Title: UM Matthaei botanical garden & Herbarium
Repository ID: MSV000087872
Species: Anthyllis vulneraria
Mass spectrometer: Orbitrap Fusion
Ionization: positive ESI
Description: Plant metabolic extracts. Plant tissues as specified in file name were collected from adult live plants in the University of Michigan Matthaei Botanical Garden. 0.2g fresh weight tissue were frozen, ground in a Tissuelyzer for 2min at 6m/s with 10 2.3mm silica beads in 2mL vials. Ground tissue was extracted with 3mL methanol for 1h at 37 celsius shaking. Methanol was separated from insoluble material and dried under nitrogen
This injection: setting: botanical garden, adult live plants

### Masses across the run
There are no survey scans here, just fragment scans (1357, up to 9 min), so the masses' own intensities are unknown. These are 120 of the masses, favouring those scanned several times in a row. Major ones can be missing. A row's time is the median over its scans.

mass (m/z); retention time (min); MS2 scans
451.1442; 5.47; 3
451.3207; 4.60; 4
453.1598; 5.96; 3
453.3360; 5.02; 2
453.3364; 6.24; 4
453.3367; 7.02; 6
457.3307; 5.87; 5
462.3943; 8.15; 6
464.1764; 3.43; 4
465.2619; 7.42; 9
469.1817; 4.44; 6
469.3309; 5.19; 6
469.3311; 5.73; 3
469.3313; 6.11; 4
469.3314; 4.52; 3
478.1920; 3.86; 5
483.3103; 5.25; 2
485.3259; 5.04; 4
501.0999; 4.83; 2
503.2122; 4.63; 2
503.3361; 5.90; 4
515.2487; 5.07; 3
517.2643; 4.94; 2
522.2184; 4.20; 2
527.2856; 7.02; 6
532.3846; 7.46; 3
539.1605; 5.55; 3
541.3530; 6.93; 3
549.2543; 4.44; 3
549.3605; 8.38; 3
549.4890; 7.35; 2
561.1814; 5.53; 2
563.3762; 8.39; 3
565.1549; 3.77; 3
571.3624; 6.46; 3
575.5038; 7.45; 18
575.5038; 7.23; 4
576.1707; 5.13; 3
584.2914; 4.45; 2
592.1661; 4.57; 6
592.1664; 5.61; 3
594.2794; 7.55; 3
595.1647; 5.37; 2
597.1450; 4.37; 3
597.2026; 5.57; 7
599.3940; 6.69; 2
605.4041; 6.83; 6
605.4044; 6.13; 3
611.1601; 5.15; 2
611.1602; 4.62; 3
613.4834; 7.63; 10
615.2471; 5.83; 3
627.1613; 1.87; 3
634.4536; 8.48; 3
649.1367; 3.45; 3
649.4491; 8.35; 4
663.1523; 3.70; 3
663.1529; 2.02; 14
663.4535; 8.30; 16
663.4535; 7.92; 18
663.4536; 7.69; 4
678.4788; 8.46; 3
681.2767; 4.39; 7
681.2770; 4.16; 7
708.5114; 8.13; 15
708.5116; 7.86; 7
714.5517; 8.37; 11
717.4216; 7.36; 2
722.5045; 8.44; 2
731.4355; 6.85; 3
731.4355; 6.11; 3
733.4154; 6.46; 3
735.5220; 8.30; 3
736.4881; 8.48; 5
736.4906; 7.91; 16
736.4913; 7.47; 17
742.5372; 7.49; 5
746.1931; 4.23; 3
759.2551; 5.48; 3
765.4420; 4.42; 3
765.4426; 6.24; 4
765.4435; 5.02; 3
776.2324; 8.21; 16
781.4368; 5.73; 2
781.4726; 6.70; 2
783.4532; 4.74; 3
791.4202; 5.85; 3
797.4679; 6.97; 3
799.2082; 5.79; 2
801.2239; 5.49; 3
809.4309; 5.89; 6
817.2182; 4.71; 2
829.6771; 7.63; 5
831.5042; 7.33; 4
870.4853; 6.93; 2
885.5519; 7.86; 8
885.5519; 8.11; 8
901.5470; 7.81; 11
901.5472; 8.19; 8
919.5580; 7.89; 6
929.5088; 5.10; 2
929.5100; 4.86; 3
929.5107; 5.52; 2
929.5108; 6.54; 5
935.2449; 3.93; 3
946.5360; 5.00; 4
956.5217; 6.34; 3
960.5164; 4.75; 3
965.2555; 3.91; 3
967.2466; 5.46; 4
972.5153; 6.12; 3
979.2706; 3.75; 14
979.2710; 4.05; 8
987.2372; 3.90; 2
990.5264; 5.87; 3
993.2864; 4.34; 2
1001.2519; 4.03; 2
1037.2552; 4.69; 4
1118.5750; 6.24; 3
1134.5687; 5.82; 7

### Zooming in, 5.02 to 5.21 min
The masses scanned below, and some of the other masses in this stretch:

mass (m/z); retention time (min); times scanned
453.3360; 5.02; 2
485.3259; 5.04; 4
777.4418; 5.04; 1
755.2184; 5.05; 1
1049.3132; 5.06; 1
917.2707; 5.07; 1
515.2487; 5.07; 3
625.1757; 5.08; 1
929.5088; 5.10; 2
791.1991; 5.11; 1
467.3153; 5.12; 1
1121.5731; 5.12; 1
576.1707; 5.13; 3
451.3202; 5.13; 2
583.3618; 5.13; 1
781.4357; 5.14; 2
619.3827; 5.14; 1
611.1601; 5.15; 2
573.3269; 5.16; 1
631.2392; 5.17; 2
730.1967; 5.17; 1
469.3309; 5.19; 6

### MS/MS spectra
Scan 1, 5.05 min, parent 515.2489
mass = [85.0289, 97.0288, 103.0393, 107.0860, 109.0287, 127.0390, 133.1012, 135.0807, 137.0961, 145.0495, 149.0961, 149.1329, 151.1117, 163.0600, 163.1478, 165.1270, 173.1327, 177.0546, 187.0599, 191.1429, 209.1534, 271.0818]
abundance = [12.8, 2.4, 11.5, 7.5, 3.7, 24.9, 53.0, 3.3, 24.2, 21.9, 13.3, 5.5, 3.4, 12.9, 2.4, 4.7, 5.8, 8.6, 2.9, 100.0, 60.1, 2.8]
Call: The ion is C25H39O11+.
Annotated peaks: 85.0289 = C4H5O2+ | 103.0393 = C4H7O3+ | 107.0860 = C8H11+ | 127.0390 = C6H7O3+ | 133.1012 = C10H13+ | 137.0961 = C9H13O+ | 149.0961 = C10H13O+ | 149.1329 = C11H17+ | 163.0600 = C6H11O5+ | 165.1270 = C11H17O+ | 173.1327 = C13H17+ | 177.0546 = C10H9O3+ | 191.1429 = C13H19O+ | 209.1534 = C13H21O2+

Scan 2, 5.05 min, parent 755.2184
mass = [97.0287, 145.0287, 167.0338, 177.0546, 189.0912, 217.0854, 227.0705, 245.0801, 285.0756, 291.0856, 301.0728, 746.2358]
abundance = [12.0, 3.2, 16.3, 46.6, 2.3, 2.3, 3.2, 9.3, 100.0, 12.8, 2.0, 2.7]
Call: The ion is C37H39O17+.
Annotated peaks: 97.0287 = C5H5O2+ | 167.0338 = C8H7O4+ | 177.0546 = C10H9O3+ | 285.0756 = C16H13O5+ | 291.0856 = C15H15O6+

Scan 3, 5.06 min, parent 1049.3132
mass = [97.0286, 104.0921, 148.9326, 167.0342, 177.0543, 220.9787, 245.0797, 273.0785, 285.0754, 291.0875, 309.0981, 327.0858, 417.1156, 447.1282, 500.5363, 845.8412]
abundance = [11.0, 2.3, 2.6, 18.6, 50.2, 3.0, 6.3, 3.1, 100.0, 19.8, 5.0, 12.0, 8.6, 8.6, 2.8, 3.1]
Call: Tentative composition C48H57O26+.
Possible structures for C48H56O26 [M+H]+ (probability): COc1cc(C=CC(=O)OC2C(O)C(COC3OC(C)C(O)C(OC4OCC(O)C(O)C4O)C3O)OC(Oc3c(-c4ccc(O)cc4)oc4cc(O)cc(O)c4c3=O)C2OC2OC(C)C(O)C(O)C2O)ccc1O: 0.10 | COc1cc(C=CC(=O)OC2C(COC3OC(C)C(O)C(OC4OCC(O)C(O)C4O)C3O)OC(Oc3c(-c4ccc(O)cc4)oc4cc(O)cc(O)c4c3=O)C(OC3OC(C)C(O)C(O)C3O)C2O)ccc1O: 0.07 | none of these: 0.83
Annotated peaks: 97.0286 = C5H5O2+ | 167.0342 = C8H7O4+ | 177.0543 = C10H9O3+ | 285.0754 = C16H13O5+ | 291.0875 = C15H15O6+ | 309.0981 = C15H17O7+ | 327.0858 = C18H15O6+ | 447.1282 = C22H23O10+

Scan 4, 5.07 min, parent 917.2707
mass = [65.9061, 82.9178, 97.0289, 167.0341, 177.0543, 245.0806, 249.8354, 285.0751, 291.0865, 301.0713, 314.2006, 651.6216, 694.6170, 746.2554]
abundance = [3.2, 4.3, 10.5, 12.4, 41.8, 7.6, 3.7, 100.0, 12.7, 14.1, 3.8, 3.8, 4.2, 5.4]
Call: Tentative composition C43H49O22+. This scan alone may not settle the call.
Annotated peaks: 97.0289 = C5H5O2+ | 167.0341 = C8H7O4+ | 177.0543 = C10H9O3+ | 245.0806 = C14H13O4+ | 285.0751 = C16H13O5+ | 291.0865 = C15H15O6+ | 301.0713 = C16H13O6+

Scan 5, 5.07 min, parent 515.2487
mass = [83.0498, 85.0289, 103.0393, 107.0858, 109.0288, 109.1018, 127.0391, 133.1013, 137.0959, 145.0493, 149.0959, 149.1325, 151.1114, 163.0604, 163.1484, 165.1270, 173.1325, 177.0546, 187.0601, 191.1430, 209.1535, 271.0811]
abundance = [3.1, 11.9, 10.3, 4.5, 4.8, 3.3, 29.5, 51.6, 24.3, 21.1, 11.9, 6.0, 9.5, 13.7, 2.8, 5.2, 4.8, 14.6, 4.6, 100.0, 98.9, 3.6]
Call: The ion is C25H39O11+. Class: Saccharolipids.
Annotated peaks: 85.0289 = C4H5O2+ | 103.0393 = C4H7O3+ | 107.0858 = C8H11+ | 109.0288 = C6H5O2+ | 127.0391 = C6H7O3+ | 133.1013 = C10H13+ | 137.0959 = C9H13O+ | 149.0959 = C10H13O+ | 149.1325 = C11H17+ | 151.1114 = C10H15O+ | 163.0604 = C6H11O5+ | 165.1270 = C11H17O+ | 173.1325 = C13H17+ | 177.0546 = C10H9O3+ | 187.0601 = C8H11O5+ | 191.1430 = C13H19O+ | 209.1535 = C13H21O2+

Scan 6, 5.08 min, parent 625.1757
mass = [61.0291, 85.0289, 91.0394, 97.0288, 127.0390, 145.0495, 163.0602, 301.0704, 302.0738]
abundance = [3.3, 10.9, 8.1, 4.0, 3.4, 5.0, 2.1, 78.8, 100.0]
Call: [M+H]+ of C28H32O16; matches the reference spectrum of COc1cc(O)c2c(=O)c(OC3OC(CO)C(O)C(O)C3OC3OC(CO)C(O)C(O)C3O)c(-c3ccc(O)cc3)oc2c1. No standard was run, so an isomer is possible.
Annotated peaks: 61.0291 = C2H5O2+ | 85.0289 = C4H5O2+ | 91.0394 = C3H7O3+ | 97.0288 = C5H5O2+ | 127.0390 = C6H7O3+ | 301.0704 = C16H13O6+

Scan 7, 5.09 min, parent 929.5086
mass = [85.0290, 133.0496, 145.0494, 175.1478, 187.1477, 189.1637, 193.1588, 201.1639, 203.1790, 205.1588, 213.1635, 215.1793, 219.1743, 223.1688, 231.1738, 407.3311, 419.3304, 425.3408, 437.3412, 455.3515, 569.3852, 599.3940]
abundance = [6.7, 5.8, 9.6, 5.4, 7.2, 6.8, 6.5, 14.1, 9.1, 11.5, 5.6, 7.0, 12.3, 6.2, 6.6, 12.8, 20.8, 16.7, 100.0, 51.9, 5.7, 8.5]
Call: Ion C47H77O18+, likely [M+H]+ of C47H76O18; structure open.
Annotated peaks: 85.0290 = C4H5O2+ | 133.0496 = C5H9O4+ | 175.1478 = C13H19+ | 187.1477 = C14H19+ | 189.1637 = C14H21+ | 193.1588 = C13H21O+ | 201.1639 = C15H21+ | 203.1790 = C15H23+ | 205.1588 = C14H21O+ | 213.1635 = C16H21+ | 215.1793 = C16H23+ | 219.1743 = C15H23O+ | 223.1688 = C14H23O2+ | 231.1738 = C16H23O+ | 407.3311 = C29H43O+ | 419.3304 = C30H43O+ | 425.3408 = C29H45O2+ | 437.3412 = C30H45O2+ | 455.3515 = C30H47O3+ | 569.3852 = C35H53O6+ | 599.3940 = C36H55O7+

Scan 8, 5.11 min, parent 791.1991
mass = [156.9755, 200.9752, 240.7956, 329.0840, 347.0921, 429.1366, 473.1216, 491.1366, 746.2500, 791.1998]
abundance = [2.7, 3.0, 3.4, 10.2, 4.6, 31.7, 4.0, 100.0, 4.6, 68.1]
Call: Tentative composition C34H40NaO20+.
Annotated peaks: 329.0840 = C12H18NaO9+ | 347.0921 = C21H15O5+ | 429.1366 = C17H26NaO11+ | 473.1216 = C25H22NaO8+ | 791.1998 = C34H40NaO20+ precursor

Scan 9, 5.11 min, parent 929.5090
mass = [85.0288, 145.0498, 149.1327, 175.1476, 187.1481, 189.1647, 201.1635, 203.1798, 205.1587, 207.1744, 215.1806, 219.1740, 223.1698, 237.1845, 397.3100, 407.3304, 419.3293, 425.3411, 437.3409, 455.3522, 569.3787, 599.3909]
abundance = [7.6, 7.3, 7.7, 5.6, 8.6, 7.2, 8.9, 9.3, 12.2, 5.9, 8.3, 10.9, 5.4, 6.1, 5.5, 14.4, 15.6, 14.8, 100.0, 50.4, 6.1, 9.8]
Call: Ion C47H77O18+, likely [M+H]+ of C47H76O18; structure open.
Annotated peaks: 85.0288 = C4H5O2+ | 149.1327 = C11H17+ | 175.1476 = C13H19+ | 187.1481 = C14H19+ | 189.1647 = C14H21+ | 201.1635 = C15H21+ | 203.1798 = C15H23+ | 205.1587 = C14H21O+ | 207.1744 = C14H23O+ | 215.1806 = C16H23+ | 219.1740 = C15H23O+ | 223.1698 = C14H23O2+ | 237.1845 = C15H25O2+ | 397.3100 = C27H41O2+ | 407.3304 = C29H43O+ | 425.3411 = C29H45O2+ | 437.3409 = C30H45O2+ | 455.3522 = C30H47O3+

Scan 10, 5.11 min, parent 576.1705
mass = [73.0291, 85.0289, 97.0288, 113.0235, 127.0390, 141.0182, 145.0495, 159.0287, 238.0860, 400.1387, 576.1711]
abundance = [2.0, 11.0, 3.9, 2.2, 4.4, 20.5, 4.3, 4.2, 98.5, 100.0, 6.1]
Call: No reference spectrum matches. Formula candidates: C27H30NO13+ 0.84. If C27H30NO13+: fragment formulas: 400.1387 C21H22NO7+, 238.0860 C15H12NO2+, 159.0287 C6H7O5+, 141.0182 C6H5O4+, 127.0390 C6H7O3+, 85.0289 C4H5O2+. Mass differences fit C6H8O6 to 400.1387.

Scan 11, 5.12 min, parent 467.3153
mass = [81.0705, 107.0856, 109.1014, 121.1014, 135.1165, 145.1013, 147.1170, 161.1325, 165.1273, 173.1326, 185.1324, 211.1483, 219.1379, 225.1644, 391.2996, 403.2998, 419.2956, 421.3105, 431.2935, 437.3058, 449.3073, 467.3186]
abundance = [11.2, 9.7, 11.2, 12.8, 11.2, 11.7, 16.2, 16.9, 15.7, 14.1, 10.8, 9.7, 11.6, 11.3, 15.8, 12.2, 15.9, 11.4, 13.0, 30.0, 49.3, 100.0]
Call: The ion is C30H43O4+.
Annotated peaks: 81.0705 = C6H9+ | 107.0856 = C8H11+ | 109.1014 = C8H13+ | 121.1014 = C9H13+ | 135.1165 = C10H15+ | 145.1013 = C11H13+ | 147.1170 = C11H15+ | 161.1325 = C12H17+ | 165.1273 = C11H17O+ | 173.1326 = C13H17+ | 185.1324 = C14H17+ | 211.1483 = C16H19+ | 219.1379 = C14H19O2+ | 225.1644 = C17H21+ | 391.2996 = C28H39O+ (loss of C2H4O3) | 403.2998 = C29H39O+ (loss of CH2O2 + H2O) | 419.2956 = C29H39O2+ (loss of CH4O2) | 421.3105 = C29H41O2+ (loss of CH2O2) | 431.2935 = C30H39O2+ (loss of 2 H2O) | 437.3058 = C29H41O3+ (loss of CH2O) | 449.3073 = C30H41O3+ (loss of H2O) | 467.3186 = C30H43O4+ precursor

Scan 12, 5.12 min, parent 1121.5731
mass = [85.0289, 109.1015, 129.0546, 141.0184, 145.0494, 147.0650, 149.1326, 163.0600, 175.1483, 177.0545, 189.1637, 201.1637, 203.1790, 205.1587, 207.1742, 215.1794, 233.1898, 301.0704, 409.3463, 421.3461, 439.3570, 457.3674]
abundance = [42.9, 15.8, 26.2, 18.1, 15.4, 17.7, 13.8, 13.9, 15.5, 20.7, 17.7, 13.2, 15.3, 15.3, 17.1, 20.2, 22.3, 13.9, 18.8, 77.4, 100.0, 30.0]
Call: Tentatively CC1OC(OC2C(OC3C(OC4CCC5(C)C(CCC6(C)C5CC=C5C7CC(C)(C)C(O)C(OC8OC(CO)C(O)C(O)C8O)C7(C)CCC56C)C4(C)CO)OC(C(=O)O)C(O)C3O)OC(CO)C(O)C2O)C(O)C(O)C1O or a related isomer (C54H88O24, [M+H]+).
Annotated peaks: 85.0289 = C4H5O2+ | 109.1015 = C8H13+ | 129.0546 = C6H9O3+ | 141.0184 = C6H5O4+ | 147.0650 = C6H11O4+ | 149.1326 = C11H17+ | 163.0600 = C6H11O5+ | 175.1483 = C13H19+ | 177.0545 = C10H9O3+ | 189.1637 = C14H21+ | 201.1637 = C15H21+ | 203.1790 = C15H23+ | 205.1587 = C14H21O+ | 207.1742 = C14H23O+ | 215.1794 = C16H23+ | 233.1898 = C16H25O+ | 301.0704 = C16H13O6+ | 409.3463 = C29H45O+ | 421.3461 = C30H45O+ | 439.3570 = C30H47O2+ | 457.3674 = C30H49O3+

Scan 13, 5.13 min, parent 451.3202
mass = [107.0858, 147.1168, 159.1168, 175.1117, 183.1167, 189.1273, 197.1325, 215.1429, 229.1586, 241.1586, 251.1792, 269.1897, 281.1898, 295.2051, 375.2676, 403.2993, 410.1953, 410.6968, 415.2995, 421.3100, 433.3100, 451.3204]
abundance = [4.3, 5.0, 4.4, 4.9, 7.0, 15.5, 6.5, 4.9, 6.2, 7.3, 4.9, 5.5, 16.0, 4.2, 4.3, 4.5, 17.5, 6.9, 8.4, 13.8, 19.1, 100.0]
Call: The ion is C30H43O3+.
Annotated peaks: 107.0858 = C8H11+ | 147.1168 = C11H15+ | 159.1168 = C12H15+ | 175.1117 = C12H15O+ | 183.1167 = C14H15+ | 189.1273 = C13H17O+ | 197.1325 = C15H17+ | 215.1429 = C15H19O+ | 229.1586 = C16H21O+ | 241.1586 = C17H21O+ | 251.1792 = C19H23+ | 269.1897 = C19H25O+ | 281.1898 = C20H25O+ | 295.2051 = C21H27O+ | 375.2676 = C27H35O+ (loss of C3H8O2) | 403.2993 = C29H39O+ (loss of CH4O2) | 415.2995 = C30H39O+ (loss of 2 H2O) | 421.3100 = C29H41O2+ (loss of CH2O) | 433.3100 = C30H41O2+ (loss of H2O) | 451.3204 = C30H43O3+ precursor

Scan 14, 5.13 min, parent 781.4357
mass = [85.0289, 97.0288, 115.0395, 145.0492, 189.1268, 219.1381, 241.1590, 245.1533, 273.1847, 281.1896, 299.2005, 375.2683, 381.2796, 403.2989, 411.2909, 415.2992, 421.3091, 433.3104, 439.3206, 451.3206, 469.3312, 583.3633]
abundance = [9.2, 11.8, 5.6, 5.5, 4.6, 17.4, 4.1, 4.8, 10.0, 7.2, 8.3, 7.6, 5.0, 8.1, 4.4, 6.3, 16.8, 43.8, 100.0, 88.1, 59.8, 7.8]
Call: The ion is C41H65O14+.
Annotated peaks: 85.0289 = C4H5O2+ | 97.0288 = C5H5O2+ | 115.0395 = C5H7O3+ | 189.1268 = C13H17O+ | 219.1381 = C14H19O2+ | 241.1590 = C17H21O+ | 245.1533 = C16H21O2+ | 273.1847 = C18H25O2+ | 281.1896 = C20H25O+ | 299.2005 = C20H27O2+ | 375.2683 = C27H35O+ | 381.2796 = C26H37O2+ | 403.2989 = C29H39O+ | 411.2909 = C27H39O3+ | 415.2992 = C30H39O+ | 421.3091 = C29H41O2+ | 433.3104 = C30H41O2+ | 439.3206 = C29H43O3+ | 451.3206 = C30H43O3+ | 469.3312 = C30H45O4+ | 583.3633 = C35H51O7+

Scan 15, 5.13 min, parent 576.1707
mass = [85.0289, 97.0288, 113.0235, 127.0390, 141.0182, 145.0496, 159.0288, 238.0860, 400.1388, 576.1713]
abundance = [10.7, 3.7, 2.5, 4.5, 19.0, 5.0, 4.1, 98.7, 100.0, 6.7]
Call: Tentative composition C27H30NO13+. This ion alone may not settle the call.
Annotated peaks: 85.0289 = C4H5O2+ | 127.0390 = C6H7O3+ | 141.0182 = C6H5O4+ | 159.0288 = C6H7O5+ | 238.0860 = C15H12NO2+ | 400.1388 = C21H22NO7+ | 576.1713 = C27H30NO13+ precursor

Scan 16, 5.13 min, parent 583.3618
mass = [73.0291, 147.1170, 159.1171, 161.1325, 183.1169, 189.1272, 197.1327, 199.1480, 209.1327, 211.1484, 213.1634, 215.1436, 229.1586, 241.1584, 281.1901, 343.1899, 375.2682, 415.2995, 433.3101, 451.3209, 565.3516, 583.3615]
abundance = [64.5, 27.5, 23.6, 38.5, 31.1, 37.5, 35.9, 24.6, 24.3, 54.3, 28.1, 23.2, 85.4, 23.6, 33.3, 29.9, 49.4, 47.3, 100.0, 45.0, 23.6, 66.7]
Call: Tentative composition C35H51O7+.
Annotated peaks: 73.0291 = C3H5O2+ | 147.1170 = C11H15+ | 159.1171 = C12H15+ | 161.1325 = C12H17+ | 183.1169 = C14H15+ | 189.1272 = C13H17O+ | 197.1327 = C15H17+ | 199.1480 = C15H19+ | 209.1327 = C16H17+ | 211.1484 = C16H19+ | 213.1634 = C16H21+ | 215.1436 = C15H19O+ | 229.1586 = C16H21O+ | 241.1584 = C17H21O+ | 281.1901 = C20H25O+ | 343.1899 = C21H27O4+ | 375.2682 = C27H35O+ | 415.2995 = C30H39O+ | 433.3101 = C30H41O2+ | 451.3209 = C30H43O3+ | 565.3516 = C35H49O6+ (loss of H2O) | 583.3615 = C35H51O7+ precursor

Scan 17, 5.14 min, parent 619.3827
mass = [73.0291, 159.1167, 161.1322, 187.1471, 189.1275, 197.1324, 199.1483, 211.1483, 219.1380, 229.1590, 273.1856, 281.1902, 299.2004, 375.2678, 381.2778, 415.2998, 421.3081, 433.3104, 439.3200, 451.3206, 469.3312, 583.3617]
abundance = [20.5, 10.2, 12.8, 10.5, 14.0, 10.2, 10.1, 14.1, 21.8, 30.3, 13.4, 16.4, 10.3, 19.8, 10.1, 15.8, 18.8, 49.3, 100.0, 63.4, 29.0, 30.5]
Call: Tentative composition C35H55O9+.
Annotated peaks: 73.0291 = C3H5O2+ | 159.1167 = C12H15+ | 161.1322 = C12H17+ | 189.1275 = C13H17O+ | 197.1324 = C15H17+ | 199.1483 = C15H19+ | 211.1483 = C16H19+ | 219.1380 = C14H19O2+ | 229.1590 = C16H21O+ | 273.1856 = C18H25O2+ | 281.1902 = C20H25O+ | 299.2004 = C20H27O2+ | 381.2778 = C26H37O2+ | 439.3200 = C29H43O3+ | 451.3206 = C30H43O3+ | 469.3312 = C30H45O4+ | 583.3617 = C35H51O7+ (loss of 2 H2O)

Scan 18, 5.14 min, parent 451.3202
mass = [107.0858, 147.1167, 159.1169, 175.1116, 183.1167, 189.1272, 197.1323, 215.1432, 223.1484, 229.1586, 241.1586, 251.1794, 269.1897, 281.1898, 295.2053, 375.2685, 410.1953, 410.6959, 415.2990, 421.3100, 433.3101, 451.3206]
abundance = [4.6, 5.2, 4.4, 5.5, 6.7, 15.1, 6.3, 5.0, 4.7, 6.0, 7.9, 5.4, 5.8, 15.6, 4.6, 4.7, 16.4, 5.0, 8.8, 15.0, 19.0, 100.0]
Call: The ion is C30H43O3+.
Annotated peaks: 107.0858 = C8H11+ | 147.1167 = C11H15+ | 159.1169 = C12H15+ | 175.1116 = C12H15O+ | 183.1167 = C14H15+ | 189.1272 = C13H17O+ | 197.1323 = C15H17+ | 215.1432 = C15H19O+ | 223.1484 = C17H19+ | 229.1586 = C16H21O+ | 241.1586 = C17H21O+ | 251.1794 = C19H23+ | 269.1897 = C19H25O+ | 281.1898 = C20H25O+ | 295.2053 = C21H27O+ | 375.2685 = C27H35O+ (loss of C3H8O2) | 415.2990 = C30H39O+ (loss of 2 H2O) | 421.3100 = C29H41O2+ (loss of CH2O) | 433.3101 = C30H41O2+ (loss of H2O) | 451.3206 = C30H43O3+ precursor

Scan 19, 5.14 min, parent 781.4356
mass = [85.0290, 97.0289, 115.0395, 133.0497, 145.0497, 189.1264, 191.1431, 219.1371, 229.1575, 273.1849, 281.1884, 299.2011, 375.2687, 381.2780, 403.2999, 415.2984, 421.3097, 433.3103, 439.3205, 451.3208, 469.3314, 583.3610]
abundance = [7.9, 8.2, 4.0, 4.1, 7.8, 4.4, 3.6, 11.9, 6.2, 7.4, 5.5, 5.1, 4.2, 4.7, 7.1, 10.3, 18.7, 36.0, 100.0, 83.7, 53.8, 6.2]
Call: The ion is C41H65O14+.
Annotated peaks: 85.0290 = C4H5O2+ | 97.0289 = C5H5O2+ | 133.0497 = C5H9O4+ | 273.1849 = C18H25O2+ | 299.2011 = C20H27O2+ | 375.2687 = C27H35O+ | 381.2780 = C26H37O2+ | 403.2999 = C29H39O+ | 415.2984 = C30H39O+ | 421.3097 = C29H41O2+ | 433.3103 = C30H41O2+ | 439.3205 = C29H43O3+ | 451.3208 = C30H43O3+ | 469.3314 = C30H45O4+

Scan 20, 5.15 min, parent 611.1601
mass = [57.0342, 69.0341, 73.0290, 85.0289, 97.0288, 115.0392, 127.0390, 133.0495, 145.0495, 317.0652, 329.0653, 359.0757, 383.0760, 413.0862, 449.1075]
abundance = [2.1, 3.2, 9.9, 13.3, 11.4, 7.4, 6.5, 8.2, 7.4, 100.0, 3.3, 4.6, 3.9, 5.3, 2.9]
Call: The ion is C27H31O16+. Class: Flavonoids.
Annotated peaks: 73.0290 = C3H5O2+ | 85.0289 = C4H5O2+ | 97.0288 = C5H5O2+ | 115.0392 = C5H7O3+ | 127.0390 = C6H7O3+ | 133.0495 = C5H9O4+ | 317.0652 = C16H13O7+ | 359.0757 = C18H15O8+ | 413.0862 = C21H17O9+

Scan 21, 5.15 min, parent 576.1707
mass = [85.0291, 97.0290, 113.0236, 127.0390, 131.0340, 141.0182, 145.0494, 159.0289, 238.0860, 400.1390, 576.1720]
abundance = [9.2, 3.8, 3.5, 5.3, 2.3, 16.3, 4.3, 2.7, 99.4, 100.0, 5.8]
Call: Tentative composition C27H30NO13+. This ion alone may not settle the call.
Annotated peaks: 85.0291 = C4H5O2+ | 127.0390 = C6H7O3+ | 141.0182 = C6H5O4+ | 238.0860 = C15H12NO2+ | 400.1390 = C21H22NO7+ | 576.1720 = C27H30NO13+ precursor

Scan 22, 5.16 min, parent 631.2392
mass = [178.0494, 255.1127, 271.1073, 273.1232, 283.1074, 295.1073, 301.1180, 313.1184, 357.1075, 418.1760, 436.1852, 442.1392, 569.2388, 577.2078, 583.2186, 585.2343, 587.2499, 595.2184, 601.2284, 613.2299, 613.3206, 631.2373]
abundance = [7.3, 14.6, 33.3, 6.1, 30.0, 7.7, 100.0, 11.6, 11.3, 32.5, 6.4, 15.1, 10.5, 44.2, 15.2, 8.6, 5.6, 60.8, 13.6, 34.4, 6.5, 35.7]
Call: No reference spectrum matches. Formula candidates: C33H35N4O9+ 0.25. Mass differences fit H2O to 613.2299, CH2O to 601.2284, 2 H2O to 595.2184, 3 H2O to 577.2078.

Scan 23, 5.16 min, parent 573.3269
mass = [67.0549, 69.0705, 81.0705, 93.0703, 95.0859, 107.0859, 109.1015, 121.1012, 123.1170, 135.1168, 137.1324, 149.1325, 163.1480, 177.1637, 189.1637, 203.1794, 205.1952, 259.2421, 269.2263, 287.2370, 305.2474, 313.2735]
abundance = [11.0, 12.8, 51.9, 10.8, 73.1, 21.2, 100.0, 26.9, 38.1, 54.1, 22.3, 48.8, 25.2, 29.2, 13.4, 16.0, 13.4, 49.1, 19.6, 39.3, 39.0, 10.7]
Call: Ion C29H49O11+, likely [M+H]+ of C29H48O11; structure open.
Annotated peaks: 67.0549 = C5H7+ | 69.0705 = C5H9+ | 81.0705 = C6H9+ | 93.0703 = C7H9+ | 95.0859 = C7H11+ | 107.0859 = C8H11+ | 109.1015 = C8H13+ | 121.1012 = C9H13+ | 123.1170 = C9H15+ | 135.1168 = C10H15+ | 137.1324 = C10H17+ | 149.1325 = C11H17+ | 163.1480 = C12H19+ | 177.1637 = C13H21+ | 189.1637 = C14H21+ | 203.1794 = C15H23+ | 205.1952 = C15H25+ | 259.2421 = C19H31+ | 269.2263 = C20H29+ | 287.2370 = C20H31O+ | 305.2474 = C20H33O2+ | 313.2735 = C19H37O3+

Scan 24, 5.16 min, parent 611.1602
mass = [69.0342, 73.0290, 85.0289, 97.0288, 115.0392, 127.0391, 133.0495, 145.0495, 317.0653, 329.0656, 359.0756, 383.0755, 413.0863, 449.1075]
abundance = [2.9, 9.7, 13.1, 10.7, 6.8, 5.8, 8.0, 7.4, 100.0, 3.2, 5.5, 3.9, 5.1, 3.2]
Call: The ion is C27H31O16+.
Annotated peaks: 73.0290 = C3H5O2+ | 85.0289 = C4H5O2+ | 97.0288 = C5H5O2+ | 115.0392 = C5H7O3+ | 127.0391 = C6H7O3+ | 133.0495 = C5H9O4+ | 317.0653 = C16H13O7+ | 359.0756 = C18H15O8+ | 413.0863 = C21H17O9+

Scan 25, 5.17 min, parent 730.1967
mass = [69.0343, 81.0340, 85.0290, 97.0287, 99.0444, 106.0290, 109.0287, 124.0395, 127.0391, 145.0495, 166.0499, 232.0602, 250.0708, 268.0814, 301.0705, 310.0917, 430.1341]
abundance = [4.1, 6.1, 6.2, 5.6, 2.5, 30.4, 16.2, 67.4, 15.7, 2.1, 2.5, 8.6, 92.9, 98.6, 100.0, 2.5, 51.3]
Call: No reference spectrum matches. Formula candidates: C34H36NO17+ 0.66. The first would be C34H32O17 as [M+NH4]+. If C34H36NO17+: assigned ions: 430.1341 C18H24NO11+, 301.0705 C16H13O6+, 268.0814 C12H14NO6+, 250.0708 C12H12NO5+, 232.0602 C12H10NO4+, 127.0391 C6H7O3+, 109.0287 C6H5O2+, 97.0287 C5H5O2+, 85.0290 C4H5O2+, 81.0340 C5H5O+, 69.0343 C4H5O+.

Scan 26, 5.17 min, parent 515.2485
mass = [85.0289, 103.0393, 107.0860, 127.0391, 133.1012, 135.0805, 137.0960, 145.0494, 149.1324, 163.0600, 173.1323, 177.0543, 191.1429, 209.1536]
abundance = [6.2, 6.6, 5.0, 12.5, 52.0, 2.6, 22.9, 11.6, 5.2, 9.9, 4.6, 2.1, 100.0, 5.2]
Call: Level 3: related to the [M+H]+ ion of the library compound, CC1=C(C=CC(C)OC2OC(CO)C(O)C(O)C2OC2OCC(O)(CO)C2O)C(C)(C)CC(=O)C1, with +C (+12.0000 Da). Likely C25H38O11, observed as [M+H]+. The scaffold is a hypothesis.
Annotated peaks: 85.0289 = C4H5O2+ | 107.0860 = C8H11+ | 133.1012 = C10H13+ | 135.0805 = C9H11O+ | 137.0960 = C9H13O+ | 149.1324 = C11H17+ | 173.1323 = C13H17+ | 191.1429 = C13H19O+ | 209.1536 = C13H21O2+

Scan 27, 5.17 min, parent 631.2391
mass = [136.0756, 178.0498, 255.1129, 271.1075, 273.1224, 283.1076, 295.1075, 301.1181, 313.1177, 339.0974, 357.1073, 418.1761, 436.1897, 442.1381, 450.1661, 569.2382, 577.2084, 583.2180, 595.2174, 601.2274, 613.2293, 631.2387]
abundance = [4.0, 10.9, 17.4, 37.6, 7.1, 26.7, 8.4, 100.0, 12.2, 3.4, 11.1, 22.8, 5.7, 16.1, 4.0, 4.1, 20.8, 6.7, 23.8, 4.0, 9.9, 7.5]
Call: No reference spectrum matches. Formula candidates: C33H35N4O9+ 0.21. Mass differences fit 2 H2O to 595.2174, 3 H2O to 577.2084.

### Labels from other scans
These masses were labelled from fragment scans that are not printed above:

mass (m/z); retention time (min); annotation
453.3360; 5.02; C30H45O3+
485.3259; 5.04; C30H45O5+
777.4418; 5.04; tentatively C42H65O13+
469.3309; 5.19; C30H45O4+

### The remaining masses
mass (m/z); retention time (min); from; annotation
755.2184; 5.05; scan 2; C37H39O17+
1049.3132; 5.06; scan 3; tentatively C48H57O26+
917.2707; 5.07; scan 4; tentatively C43H49O22+
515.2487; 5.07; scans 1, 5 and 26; probably C25H38O11 [M+H]+
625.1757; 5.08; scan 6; putatively COc1cc(O)c2c(=O)c(OC3OC(CO)C(O)C(O)C3OC3OC(CO)C(O)C(O)C3O)c(-c3ccc(O)cc3)oc2c1 or an isomer, C28H32O16 [M+H]+
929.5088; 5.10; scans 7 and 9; probably C47H76O18 [M+H]+
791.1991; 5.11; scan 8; tentatively C34H40NaO20+
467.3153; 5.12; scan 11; C30H43O4+
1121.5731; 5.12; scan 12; tentatively CC1OC(OC2C(OC3C(OC4CCC5(C)C(CCC6(C)C5CC=C5C7CC(C)(C)C(O)C(OC8OC(CO)C(O)C(O)C8O)C7(C)CCC56C)C4(C)CO)OC(C(=O)O)C(O)C3O)OC(CO)C(O)C2O)C(O)C(O)C1O or an isomer, C54H88O24 [M+H]+
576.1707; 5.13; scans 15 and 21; tentatively C27H30NO13+
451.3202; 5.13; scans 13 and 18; C30H43O3+
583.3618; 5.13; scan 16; tentatively C35H51O7+
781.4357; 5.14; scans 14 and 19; C41H65O14+
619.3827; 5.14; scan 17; tentatively C35H55O9+
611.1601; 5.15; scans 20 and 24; C27H31O16+
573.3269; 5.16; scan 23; probably C29H48O11 [M+H]+
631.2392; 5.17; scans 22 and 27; unassigned
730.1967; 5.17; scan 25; unassigned